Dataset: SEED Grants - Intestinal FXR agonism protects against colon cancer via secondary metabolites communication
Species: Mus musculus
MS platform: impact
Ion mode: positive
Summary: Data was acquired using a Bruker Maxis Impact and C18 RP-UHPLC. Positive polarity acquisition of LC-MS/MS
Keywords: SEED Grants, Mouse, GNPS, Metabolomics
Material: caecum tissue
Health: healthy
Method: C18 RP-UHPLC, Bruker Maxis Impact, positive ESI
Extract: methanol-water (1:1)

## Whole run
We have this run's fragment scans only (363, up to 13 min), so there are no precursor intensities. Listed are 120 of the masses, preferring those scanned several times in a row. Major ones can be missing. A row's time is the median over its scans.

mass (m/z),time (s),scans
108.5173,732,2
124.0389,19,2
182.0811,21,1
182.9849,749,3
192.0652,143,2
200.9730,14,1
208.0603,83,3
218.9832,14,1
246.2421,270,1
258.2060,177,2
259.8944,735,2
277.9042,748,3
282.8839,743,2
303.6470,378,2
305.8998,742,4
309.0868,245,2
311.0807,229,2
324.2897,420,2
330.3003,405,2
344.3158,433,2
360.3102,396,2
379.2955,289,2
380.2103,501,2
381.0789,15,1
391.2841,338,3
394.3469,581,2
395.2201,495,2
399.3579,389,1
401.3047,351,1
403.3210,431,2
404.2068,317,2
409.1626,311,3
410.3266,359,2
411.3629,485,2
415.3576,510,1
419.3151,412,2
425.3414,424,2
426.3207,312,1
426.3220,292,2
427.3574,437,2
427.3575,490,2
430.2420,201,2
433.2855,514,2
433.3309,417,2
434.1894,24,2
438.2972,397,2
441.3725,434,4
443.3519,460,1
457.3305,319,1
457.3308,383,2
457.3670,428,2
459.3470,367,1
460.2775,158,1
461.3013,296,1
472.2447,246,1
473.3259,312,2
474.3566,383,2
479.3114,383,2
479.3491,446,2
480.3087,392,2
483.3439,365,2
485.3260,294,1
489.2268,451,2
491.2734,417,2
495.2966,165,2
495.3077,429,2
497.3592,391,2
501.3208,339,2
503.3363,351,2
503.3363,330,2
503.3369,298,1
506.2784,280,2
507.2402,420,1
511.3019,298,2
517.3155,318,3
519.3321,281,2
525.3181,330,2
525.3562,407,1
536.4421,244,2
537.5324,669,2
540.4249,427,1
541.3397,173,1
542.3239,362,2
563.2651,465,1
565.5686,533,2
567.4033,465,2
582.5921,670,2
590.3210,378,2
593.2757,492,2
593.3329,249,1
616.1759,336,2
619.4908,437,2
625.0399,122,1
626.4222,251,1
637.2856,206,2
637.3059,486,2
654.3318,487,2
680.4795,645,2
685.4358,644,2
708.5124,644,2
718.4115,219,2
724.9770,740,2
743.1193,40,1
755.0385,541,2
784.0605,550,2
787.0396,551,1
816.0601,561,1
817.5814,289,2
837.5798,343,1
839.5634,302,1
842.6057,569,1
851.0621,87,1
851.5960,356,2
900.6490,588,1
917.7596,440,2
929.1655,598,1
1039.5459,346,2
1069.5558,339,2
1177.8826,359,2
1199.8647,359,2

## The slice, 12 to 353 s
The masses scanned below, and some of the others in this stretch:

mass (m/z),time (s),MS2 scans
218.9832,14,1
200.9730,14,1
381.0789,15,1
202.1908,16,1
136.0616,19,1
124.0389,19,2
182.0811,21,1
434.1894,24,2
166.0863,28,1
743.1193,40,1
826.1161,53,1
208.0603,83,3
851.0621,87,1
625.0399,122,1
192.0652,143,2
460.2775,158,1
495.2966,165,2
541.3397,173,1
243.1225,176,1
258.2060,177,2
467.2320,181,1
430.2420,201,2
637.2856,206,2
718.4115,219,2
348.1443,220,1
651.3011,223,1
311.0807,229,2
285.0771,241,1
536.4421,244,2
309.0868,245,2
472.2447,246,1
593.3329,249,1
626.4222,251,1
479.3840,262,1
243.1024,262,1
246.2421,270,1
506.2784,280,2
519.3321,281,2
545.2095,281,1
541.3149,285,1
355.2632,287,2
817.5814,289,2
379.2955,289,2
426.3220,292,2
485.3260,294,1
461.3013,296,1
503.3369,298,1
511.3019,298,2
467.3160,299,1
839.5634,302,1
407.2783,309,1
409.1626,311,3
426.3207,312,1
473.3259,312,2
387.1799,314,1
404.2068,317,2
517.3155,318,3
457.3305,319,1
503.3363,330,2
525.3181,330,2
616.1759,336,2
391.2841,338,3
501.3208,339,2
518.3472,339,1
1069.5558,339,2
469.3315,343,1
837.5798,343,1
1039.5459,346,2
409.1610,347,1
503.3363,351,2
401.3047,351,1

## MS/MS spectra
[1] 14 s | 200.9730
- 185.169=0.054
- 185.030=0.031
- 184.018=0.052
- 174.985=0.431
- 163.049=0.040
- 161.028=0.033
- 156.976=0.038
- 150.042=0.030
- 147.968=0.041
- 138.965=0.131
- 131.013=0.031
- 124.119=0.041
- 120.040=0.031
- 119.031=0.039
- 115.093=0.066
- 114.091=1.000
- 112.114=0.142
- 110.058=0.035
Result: Ion formula probably C11H2ClO2+. Another ion of the same compound would help confirm this. Much of the strong signal is not assigned to this ion.

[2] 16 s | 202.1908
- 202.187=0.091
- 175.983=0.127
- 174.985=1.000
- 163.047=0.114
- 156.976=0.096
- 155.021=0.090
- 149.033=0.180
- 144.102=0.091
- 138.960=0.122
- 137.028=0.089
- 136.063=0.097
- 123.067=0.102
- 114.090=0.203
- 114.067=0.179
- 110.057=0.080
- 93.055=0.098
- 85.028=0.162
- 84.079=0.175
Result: No formula scored well. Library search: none.

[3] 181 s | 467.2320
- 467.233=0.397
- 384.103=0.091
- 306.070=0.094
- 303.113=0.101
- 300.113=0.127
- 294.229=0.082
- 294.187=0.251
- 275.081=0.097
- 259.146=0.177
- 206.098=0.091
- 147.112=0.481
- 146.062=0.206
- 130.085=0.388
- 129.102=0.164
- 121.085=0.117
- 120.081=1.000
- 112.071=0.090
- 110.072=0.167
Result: Likely formula C22H34N4O5S ([M+H]+, ion C22H35N4O5S+). Likely class: Polypeptides. A better scan would help confirm this.
Possible structures for C22H34N4O5S [M+H]+ (probability):
- CSCCC(NC(C)=O)C(=O)NC(Cc1ccccc1)C(=O)NC(CCCCN)C(=O)O (in silico) 0.17
- other 0.83
Peak formulas, by exact mass:
- 120.081: C8H10N+
- 129.102: C6H13N2O+
- 130.085: C6H12NO2+
- 147.112: C6H15N2O2+
- 259.146: C12H23N2O2S+
- 294.187: C17H28NOS+ (C5H7N3O4 lost)
- 300.113: C13H20N2O4S+•
- 467.233: C22H35N4O5S+ precursor

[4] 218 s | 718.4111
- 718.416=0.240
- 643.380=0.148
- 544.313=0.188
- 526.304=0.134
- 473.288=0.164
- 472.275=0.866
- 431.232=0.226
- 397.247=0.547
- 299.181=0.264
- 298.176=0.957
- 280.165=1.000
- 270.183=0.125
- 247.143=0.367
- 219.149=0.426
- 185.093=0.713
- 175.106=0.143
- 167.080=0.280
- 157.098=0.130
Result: Likely formula C35H55N7O9 ([M+H]+, ion C35H56N7O9+). Likely class: Polypeptides.
Possible structures for C35H55N7O9 [M+H]+ (probability):
- CC(C)CC(NC(=O)C(CO)NC(=O)C1CCCN1C(=O)C(Cc1ccccc1)NC(=O)C(N)C(C)C)C(=O)NC(C(=O)NCC(=O)O)C(C)C (in silico) 0.14
- other 0.86
Peak formulas, by exact mass:
- 167.080: C6H9N5O+•
- 185.093: C8H13N2O3+
- 219.149: C13H19N2O+
- 247.143: C14H19N2O2+
- 270.183: C16H22N4+•
- 280.165: C14H22N3O3+
- 397.247: C24H33N2O3+
- 472.275: C21H38N5O7+
- 526.304: C33H40N3O3+
- 544.313: C28H42N5O6+ (C7H14N2O3 lost)
- 643.380: C33H51N6O7+ (C2H5NO2 lost)
- 718.416: C35H56N7O9+ precursor

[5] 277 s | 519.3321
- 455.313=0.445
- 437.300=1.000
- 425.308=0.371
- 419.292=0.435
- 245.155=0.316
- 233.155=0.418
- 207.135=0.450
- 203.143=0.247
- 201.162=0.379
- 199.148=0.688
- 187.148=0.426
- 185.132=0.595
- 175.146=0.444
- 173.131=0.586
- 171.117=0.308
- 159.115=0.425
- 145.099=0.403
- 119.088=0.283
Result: Ion formula C30H47O7+; adduct and structure open. A better scan would help confirm this.

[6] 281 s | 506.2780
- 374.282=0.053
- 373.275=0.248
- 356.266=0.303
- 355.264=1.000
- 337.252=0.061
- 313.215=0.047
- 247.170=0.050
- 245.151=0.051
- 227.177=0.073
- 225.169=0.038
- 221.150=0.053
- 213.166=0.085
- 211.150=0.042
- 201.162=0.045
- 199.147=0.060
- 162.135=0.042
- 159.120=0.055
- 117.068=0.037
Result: Ion formula C24H44NO8S+; adduct and structure open. A better scan would help confirm this.

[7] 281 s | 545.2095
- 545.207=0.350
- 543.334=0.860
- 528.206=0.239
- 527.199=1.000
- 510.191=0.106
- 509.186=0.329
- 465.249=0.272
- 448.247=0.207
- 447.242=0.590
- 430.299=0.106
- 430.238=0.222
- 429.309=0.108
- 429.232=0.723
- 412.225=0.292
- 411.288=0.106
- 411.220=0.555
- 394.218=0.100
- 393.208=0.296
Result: Mass differences fit H2O to 527.199. No formula scored well. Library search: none.

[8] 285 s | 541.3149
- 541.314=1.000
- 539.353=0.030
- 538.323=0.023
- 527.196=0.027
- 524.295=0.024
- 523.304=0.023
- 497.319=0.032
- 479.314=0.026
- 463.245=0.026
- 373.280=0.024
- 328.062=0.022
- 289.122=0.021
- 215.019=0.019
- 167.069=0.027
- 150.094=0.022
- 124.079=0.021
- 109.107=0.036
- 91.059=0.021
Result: Ion formula C30H46NaO7+; adduct and structure open. Another ion of the same compound would help confirm this.

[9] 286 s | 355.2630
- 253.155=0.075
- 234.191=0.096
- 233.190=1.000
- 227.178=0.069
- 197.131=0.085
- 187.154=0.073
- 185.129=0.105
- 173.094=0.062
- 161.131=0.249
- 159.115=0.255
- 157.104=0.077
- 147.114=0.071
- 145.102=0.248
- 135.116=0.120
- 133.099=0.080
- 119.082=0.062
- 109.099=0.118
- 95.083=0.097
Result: Ion formula C24H35O2+; adduct and structure open. May be an in-source fragment.
Peak formulas, by exact mass:
- 135.116: C10H15+
- 227.178: C17H23+ (C7H12O2 lost)
- 233.190: C16H25O+ (C8H10O lost)

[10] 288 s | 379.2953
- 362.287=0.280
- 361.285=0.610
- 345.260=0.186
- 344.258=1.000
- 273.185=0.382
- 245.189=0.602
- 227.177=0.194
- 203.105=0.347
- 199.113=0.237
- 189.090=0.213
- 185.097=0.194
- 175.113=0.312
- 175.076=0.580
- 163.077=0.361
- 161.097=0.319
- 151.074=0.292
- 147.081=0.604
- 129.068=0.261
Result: Ion formula probably C22H39N2O3+.
Peak formulas, by exact mass:
- 147.081: C10H11O+
- 151.074: C9H11O2+
- 175.076: C11H11O2+
- 185.097: C13H13O+
- 189.090: C12H13O2+
- 203.105: C13H15O2+
- 245.189: C17H25O+ (C5H14N2O2 lost)
- 344.258: C22H34NO2+ (H2O + NH3 lost)
- 361.285: C22H37N2O2+ (H2O lost)

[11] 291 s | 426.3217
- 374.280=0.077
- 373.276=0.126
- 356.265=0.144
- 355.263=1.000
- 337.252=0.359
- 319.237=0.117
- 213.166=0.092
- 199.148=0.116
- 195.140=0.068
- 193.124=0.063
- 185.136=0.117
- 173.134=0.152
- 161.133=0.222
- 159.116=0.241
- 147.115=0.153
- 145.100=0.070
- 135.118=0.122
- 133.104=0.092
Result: Likely formula C24H40O5 ([M+NH4]+, ion C24H44NO5+). Likely class: Steroids and steroid derivatives. A better scan would help confirm this.
Peak formulas, by exact mass:
- 145.100: C11H13+
- 159.116: C12H15+
- 161.133: C12H17+
- 199.148: C15H19+
- 337.252: C24H33O+
- 355.263: C24H35O2+

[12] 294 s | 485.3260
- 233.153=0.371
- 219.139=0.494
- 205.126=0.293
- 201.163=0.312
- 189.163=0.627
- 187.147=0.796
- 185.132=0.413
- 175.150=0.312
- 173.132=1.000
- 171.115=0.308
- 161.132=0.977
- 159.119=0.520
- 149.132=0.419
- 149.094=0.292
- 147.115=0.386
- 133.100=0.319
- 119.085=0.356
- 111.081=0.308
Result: Likely formula C30H44O5 ([M+H]+, ion C30H45O5+). Likely class: Prenol lipids.
Peak formulas, by exact mass:
- 119.085: C9H11+
- 149.132: C11H17+
- 161.132: C12H17+
- 173.132: C13H17+
- 185.132: C14H17+
- 187.147: C14H19+
- 189.163: C14H21+
- 201.163: C15H21+
- 233.153: C15H21O2+

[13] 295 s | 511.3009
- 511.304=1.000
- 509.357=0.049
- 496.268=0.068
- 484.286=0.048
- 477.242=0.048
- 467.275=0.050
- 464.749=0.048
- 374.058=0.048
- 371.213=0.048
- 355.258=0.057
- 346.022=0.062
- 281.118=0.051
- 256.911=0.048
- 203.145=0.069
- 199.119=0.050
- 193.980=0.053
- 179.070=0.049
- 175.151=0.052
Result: Ion formula probably C29H44NaO6+. A better scan would help confirm this.

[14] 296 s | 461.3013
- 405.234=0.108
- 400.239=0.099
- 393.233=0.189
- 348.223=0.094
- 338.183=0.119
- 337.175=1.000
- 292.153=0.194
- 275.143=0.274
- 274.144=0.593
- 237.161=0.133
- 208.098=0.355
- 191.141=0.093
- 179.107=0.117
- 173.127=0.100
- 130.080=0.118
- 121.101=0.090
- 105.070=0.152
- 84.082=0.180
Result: Ion formula probably C26H41N2O5+. A better scan would help confirm this.

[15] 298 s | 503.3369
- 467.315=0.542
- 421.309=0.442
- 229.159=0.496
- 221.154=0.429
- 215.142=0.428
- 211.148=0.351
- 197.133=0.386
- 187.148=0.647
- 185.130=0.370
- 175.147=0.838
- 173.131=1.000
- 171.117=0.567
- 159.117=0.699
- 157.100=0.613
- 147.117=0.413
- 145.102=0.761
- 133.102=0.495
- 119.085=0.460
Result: [M+H]+ of C30H46O6; a weak lead is ilexgeninA, CC1CCC2(C(=O)O)CCC3(C)C(=CCC4C5(C)CCC(O)C(C)(C(=O)O)C5CCC43C)C2C1(C)O or something close to it. Likely class: Prenol lipids.
Peak formulas, by exact mass:
- 119.085: C9H11+
- 133.102: C10H13+
- 145.102: C11H13+
- 147.117: C11H15+
- 159.117: C12H15+
- 171.117: C13H15+
- 173.131: C13H17+
- 187.148: C14H19+
- 197.133: C15H17+
- 211.148: C16H19+
- 229.159: C16H21O+
- 421.309: C29H41O2+
- 467.315: C30H43O4+ (2 H2O lost)

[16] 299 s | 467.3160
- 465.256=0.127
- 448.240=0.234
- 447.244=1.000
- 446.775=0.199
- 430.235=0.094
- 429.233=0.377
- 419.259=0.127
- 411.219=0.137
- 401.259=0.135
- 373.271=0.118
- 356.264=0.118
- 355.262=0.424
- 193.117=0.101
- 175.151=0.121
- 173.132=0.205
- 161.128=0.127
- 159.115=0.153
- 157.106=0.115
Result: Elutes with scan 15, and together they fit one molecule, C30H46O6, as [M+H]+ there and [M+H-2H2O]+ here. That would make the ion C30H43O4+.

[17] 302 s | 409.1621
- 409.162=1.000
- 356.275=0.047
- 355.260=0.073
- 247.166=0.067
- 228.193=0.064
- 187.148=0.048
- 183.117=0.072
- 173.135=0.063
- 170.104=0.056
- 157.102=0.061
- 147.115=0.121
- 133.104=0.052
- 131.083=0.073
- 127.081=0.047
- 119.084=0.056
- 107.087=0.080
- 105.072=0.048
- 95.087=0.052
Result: Ion formula probably C22H26NaO6+.

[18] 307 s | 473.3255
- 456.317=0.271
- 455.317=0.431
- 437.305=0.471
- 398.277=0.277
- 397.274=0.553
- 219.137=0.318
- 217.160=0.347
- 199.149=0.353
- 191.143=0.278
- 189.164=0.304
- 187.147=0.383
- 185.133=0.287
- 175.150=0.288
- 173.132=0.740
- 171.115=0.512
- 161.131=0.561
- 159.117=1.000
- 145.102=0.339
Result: Ion formula C29H45O5+; adduct and structure open. A better scan would help confirm this.

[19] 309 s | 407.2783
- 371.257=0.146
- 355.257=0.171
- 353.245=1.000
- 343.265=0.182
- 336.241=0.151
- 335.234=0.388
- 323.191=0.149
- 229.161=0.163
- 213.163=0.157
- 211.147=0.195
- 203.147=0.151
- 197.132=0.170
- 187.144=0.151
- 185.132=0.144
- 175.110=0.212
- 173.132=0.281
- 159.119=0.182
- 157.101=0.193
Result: Likely formula C24H38O5 ([M+H]+, ion C24H39O5+).

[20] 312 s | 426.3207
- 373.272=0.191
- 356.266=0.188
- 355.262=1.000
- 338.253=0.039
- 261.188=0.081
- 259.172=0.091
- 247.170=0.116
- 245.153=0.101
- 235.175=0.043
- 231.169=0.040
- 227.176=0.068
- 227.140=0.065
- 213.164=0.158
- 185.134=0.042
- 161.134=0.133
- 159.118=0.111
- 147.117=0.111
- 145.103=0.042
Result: [M+NH4]+ of C24H40O5; a weak lead is cholic acid, CC(CCC(=O)O)C1CCC2C3C(O)CC4CC(O)CCC4(C)C3CC(O)C12C or something close to it. Likely class: Steroids and steroid derivatives. A better scan would help confirm this.
Possible structures for C24H40O5 [M+NH4]+ (probability):
- Muricholic acid, CC(CCC(=O)O)C1CCC2C3C(O)C(O)C4CC(O)CCC4(C)C3CCC12C 0.09
- cholic acid, CC(CCC(=O)O)C1CCC2C3C(O)CC4CC(O)CCC4(C)C3CC(O)C12C 0.09
- CC(C(=O)O)C(C)C1CCC2C3C(O)CC4CC(O)CCC4(C)C3CC(O)C12C 0.03
- other 0.79
Peak formulas, by exact mass:
- 147.117: C11H15+
- 213.164: C16H21+
- 355.262: C24H35O2+
- 373.272: C24H37O3+ (2 H2O + NH3 lost)

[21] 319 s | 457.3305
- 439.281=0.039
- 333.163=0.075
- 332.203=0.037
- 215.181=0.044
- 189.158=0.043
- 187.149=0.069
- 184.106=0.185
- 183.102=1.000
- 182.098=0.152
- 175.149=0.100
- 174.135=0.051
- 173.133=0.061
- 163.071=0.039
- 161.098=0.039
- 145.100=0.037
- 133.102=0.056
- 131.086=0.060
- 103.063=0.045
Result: Ion formula probably C29H45O4+.

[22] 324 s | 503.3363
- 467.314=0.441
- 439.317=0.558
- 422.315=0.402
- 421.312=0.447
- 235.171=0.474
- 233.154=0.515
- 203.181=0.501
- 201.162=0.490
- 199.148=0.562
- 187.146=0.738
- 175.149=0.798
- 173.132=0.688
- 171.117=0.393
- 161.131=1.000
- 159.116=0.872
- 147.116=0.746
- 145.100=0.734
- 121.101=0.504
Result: Ion formula C30H47O6+; adduct and structure open.

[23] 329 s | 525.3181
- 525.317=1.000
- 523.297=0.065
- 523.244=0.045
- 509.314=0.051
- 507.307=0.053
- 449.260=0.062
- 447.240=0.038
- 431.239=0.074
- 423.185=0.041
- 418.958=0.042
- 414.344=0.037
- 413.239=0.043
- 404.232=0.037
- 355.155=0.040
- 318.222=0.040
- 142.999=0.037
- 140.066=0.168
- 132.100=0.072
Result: Mass differences fit H2O to 507.307. No formula scored well. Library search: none.

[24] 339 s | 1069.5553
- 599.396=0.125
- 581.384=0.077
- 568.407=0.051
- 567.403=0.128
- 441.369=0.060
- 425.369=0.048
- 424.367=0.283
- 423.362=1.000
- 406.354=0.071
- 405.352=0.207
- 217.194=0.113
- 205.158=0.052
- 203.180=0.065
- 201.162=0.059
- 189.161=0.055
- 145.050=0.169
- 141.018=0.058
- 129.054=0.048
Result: [M+H]+ of C54H84O21; probably Soyasaponin bg, CC1=C(O)C(=O)CC(OC2CC(C)(C)CC3C4=CCC5C6(C)CCC(OC7OC(C(=O)O)C(O)C(O)C7OC7OC(CO)C(O)C(O)C7OC7OC(C)C(O)C(O)C7O)C(C)(CO)C6CCC5(C)C4(C)CCC23C)O1 or a near isomer.
Peak formulas, by exact mass:
- 129.054: C6H9O3+
- 141.018: C6H5O4+
- 145.050: C6H9O4+
- 203.180: C15H23+
- 205.158: C14H21O+
- 217.194: C16H25+
- 405.352: C30H45+
- 423.362: C30H47O+

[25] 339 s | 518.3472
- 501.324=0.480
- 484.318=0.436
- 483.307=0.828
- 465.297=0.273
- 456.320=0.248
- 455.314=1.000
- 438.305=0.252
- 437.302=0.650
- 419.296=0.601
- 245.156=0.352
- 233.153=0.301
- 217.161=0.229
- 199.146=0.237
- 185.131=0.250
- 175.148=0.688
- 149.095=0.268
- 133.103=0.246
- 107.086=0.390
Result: Ion formula C30H48NO6+; adduct and structure open. A better scan would help confirm this.

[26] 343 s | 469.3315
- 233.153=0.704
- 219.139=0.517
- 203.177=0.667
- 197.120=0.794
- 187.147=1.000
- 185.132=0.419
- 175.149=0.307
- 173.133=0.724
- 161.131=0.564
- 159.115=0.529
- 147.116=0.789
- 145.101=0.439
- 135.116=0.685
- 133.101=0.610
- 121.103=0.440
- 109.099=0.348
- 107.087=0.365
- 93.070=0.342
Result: Ion formula C30H45O4+; adduct and structure open. Another ion of the same compound would help confirm this.

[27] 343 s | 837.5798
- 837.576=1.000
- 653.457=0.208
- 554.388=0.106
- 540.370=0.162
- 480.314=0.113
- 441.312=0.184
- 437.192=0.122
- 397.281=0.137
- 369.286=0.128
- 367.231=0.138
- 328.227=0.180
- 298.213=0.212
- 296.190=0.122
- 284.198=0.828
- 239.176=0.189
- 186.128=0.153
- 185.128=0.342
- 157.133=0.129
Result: Ion formula probably C42H77N8O9+.
Possible structures for C42H76N8O9 [M+H]+ (probability):
- CCC(C)C(N)C(=O)NC(C(=O)NC(C)C(=O)NC(CC(C)C)C(=O)NC(CC(C)C)C(=O)NC(CC(C)C)C(=O)NC(C(=O)N1CCCC1C(=O)O)C(C)C)C(C)C 0.16
- other 0.84
Peak formulas, by exact mass:
- 157.133: C8H17N2O+
- 185.128: C9H17N2O2+
- 186.128: C13H16N+
- 298.213: C15H28N3O3+
- 328.227: C21H30NO2+
- 367.231: C17H35O8+
- 369.286: C19H37N4O3+
- 441.312: C16H41N8O6+
- 540.370: C22H50N7O8+
- 653.457: C33H61N6O7+ (C9H16N2O2 lost)
- 837.576: C42H77N8O9+ precursor

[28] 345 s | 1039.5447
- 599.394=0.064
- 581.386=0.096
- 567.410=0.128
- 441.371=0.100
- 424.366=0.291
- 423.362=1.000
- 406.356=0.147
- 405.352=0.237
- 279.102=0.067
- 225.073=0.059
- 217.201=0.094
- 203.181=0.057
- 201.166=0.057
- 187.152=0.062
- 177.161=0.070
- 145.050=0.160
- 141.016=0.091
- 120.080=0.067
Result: Fragments with one fitting formula: 120.080 C8H10N+. No formula scored well. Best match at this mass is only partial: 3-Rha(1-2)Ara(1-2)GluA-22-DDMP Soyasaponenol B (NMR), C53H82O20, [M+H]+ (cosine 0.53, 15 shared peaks).

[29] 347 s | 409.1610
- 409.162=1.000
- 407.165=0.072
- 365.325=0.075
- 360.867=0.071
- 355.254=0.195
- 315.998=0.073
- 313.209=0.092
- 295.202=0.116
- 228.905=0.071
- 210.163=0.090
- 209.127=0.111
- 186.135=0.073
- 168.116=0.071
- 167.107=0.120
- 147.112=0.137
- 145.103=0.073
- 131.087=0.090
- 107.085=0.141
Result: Ion formula probably C22H26NaO6+. A better scan would help confirm this.

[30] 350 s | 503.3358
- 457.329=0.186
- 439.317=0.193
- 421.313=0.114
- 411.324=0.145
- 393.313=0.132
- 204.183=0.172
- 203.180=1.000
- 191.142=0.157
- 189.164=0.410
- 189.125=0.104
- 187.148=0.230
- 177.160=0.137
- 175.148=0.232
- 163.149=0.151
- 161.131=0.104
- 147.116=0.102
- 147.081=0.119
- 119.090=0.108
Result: [M+H]+ of C30H46O6; best candidate, uncertain: Medicagenic acid, CC1(C)CCC2(C(=O)O)CCC3(C)C(=CCC4C5(C)CC(O)C(O)C(C)(C(=O)O)C5CCC43C)C2C1. Likely class: Prenol lipids.
Possible structures for C30H46O6 [M+H]+ (probability):
- Medicagenic acid, CC1(C)CCC2(C(=O)O)CCC3(C)C(=CCC4C5(C)CC(O)C(O)C(C)(C(=O)O)C5CCC43C)C2C1 0.68
- other 0.32
Peak formulas, by exact mass:
- 147.081: C10H11O+
- 147.116: C11H15+
- 161.131: C12H17+
- 163.149: C12H19+
- 175.148: C13H19+
- 187.148: C14H19+
- 189.164: C14H21+
- 191.142: C13H19O+
- 203.180: C15H23+
- 411.324: C28H43O2+ (C2H4O4 lost)
- 457.329: C29H45O4+ (CH2O2 lost)

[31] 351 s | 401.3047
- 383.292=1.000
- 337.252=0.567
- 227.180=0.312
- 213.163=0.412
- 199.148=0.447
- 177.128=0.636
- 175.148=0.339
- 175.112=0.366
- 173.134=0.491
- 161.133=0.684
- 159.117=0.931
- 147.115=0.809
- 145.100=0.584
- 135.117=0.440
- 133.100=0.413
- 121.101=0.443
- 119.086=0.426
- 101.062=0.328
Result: [M+H-2H2O]+ of C26H44O5; best candidate, uncertain: CCOC(=O)CCC(C)C1CCC2C3C(O)C(O)C4CC(O)CCC4(C)C3CCC12C. Likely class: Steroids and steroid derivatives.
Possible structures (probability):
- CCOC(=O)CCC(C)C1CCC2C3C(O)C(O)C4CC(O)CCC4(C)C3CCC12C as [M+H-2H2O]+ 0.55
- CCOC(=O)CCC(C)C1CCC2C3C=CC4=CC(O)CCC4(C)C3CCC12C as [M+H]+ 0.04
- other 0.41
Peak formulas, by exact mass:
- 119.086: C9H11+
- 121.101: C9H13+
- 135.117: C10H15+
- 145.100: C11H13+
- 159.117: C12H15+
- 161.133: C12H17+
- 175.112: C12H15O+
- 175.148: C13H19+
- 177.128: C12H17O+
- 199.148: C15H19+
- 213.163: C16H21+ (C10H20O3 lost)
- 227.180: C17H23+ (C9H18O3 lost)
- 337.252: C24H33O+
- 383.292: C26H39O2+ (H2O lost)

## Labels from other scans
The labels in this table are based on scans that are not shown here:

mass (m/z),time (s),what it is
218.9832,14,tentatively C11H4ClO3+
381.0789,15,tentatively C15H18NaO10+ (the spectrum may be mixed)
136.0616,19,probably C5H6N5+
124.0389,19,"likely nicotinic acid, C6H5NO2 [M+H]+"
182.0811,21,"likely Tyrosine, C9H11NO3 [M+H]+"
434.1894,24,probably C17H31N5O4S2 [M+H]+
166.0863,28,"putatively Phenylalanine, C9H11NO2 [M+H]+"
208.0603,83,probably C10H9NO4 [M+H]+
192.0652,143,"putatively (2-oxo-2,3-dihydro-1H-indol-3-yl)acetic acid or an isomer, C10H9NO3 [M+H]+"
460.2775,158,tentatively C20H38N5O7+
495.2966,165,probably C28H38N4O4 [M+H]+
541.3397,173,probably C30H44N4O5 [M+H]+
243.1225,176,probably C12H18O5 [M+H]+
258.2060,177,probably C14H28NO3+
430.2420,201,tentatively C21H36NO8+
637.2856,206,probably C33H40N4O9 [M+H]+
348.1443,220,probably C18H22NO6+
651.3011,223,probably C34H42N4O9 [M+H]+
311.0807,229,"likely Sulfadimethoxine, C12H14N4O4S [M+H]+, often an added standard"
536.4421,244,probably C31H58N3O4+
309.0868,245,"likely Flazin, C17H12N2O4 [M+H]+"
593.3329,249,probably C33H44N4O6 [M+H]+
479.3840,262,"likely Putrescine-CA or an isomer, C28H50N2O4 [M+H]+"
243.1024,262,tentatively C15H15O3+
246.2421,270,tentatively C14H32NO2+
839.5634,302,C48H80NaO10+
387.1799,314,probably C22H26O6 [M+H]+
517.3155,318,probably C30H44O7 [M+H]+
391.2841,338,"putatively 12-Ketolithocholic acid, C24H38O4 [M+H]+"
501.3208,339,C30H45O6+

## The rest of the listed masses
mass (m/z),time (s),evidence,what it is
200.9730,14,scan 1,tentatively C11H2ClO2+ (the spectrum may be mixed)
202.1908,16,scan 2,unlabelled
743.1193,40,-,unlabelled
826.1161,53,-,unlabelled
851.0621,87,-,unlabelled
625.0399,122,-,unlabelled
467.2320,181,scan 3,probably C22H34N4O5S [M+H]+
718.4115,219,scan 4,probably C35H55N7O9 [M+H]+
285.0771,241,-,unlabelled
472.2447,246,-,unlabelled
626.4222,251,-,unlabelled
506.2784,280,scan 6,probably C24H44NO8S+
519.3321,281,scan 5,probably C30H47O7+
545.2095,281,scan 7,unlabelled
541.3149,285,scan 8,probably C30H46NaO7+
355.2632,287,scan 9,C24H35O2+
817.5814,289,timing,probably [2M+H]+ of the molecule that gives 426.3220 (C24H40O5)
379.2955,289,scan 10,tentatively C22H39N2O3+
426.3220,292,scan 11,probably C24H40O5 [M+NH4]+
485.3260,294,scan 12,probably C30H44O5 [M+H]+
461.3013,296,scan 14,tentatively C26H41N2O5+
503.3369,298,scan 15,"tentatively ilexgeninA or an isomer, C30H46O6 [M+H]+"
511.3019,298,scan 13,tentatively C29H44NaO6+
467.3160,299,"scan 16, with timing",probably [M+H-2H2O]+ of the molecule that gives 503.3369 (tentatively ilexgeninA or an isomer)
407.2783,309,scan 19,probably C24H38O5 [M+H]+
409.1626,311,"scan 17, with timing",probably [M+Na]+ of the molecule that gives 387.1799 (C22H26O6)
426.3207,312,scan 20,"tentatively cholic acid or an isomer, C24H40O5 [M+NH4]+"
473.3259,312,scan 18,probably C29H45O5+
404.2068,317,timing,probably [M+NH4]+ of the molecule that gives 387.1799 (C22H26O6)
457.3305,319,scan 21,tentatively C29H45O4+
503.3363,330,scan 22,probably C30H47O6+
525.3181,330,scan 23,unlabelled
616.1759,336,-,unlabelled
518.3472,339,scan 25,probably C30H48NO6+
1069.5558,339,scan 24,"likely Soyasaponin bg or an isomer, C54H84O21 [M+H]+"
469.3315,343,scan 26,probably C30H45O4+
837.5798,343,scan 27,tentatively C42H77N8O9+
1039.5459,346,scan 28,unlabelled
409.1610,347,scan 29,tentatively C22H26NaO6+
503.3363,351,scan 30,"tentatively Medicagenic acid, C30H46O6 [M+H]+"
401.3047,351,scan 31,"tentatively CCOC(=O)CCC(C)C1CCC2C3C(O)C(O)C4CC(O)CCC4(C)C3CCC12C, C26H44O5 [M+H-2H2O]+"

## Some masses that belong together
- At 292 s, 2 masses probably come from one molecule, C24H40O5: 426.3220 [M+NH4]+ and 817.5814 [2M+H]+.
- At 298 s, 2 masses probably come from one molecule, tentatively ilexgeninA or an isomer (C30H46O6): 503.3369 [M+H]+ and 467.3160 [M+H-2H2O]+.
- At 314 s, 3 masses probably come from one molecule, C22H26O6: 387.1799 [M+H]+, 409.1626 [M+Na]+ and 404.2068 [M+NH4]+.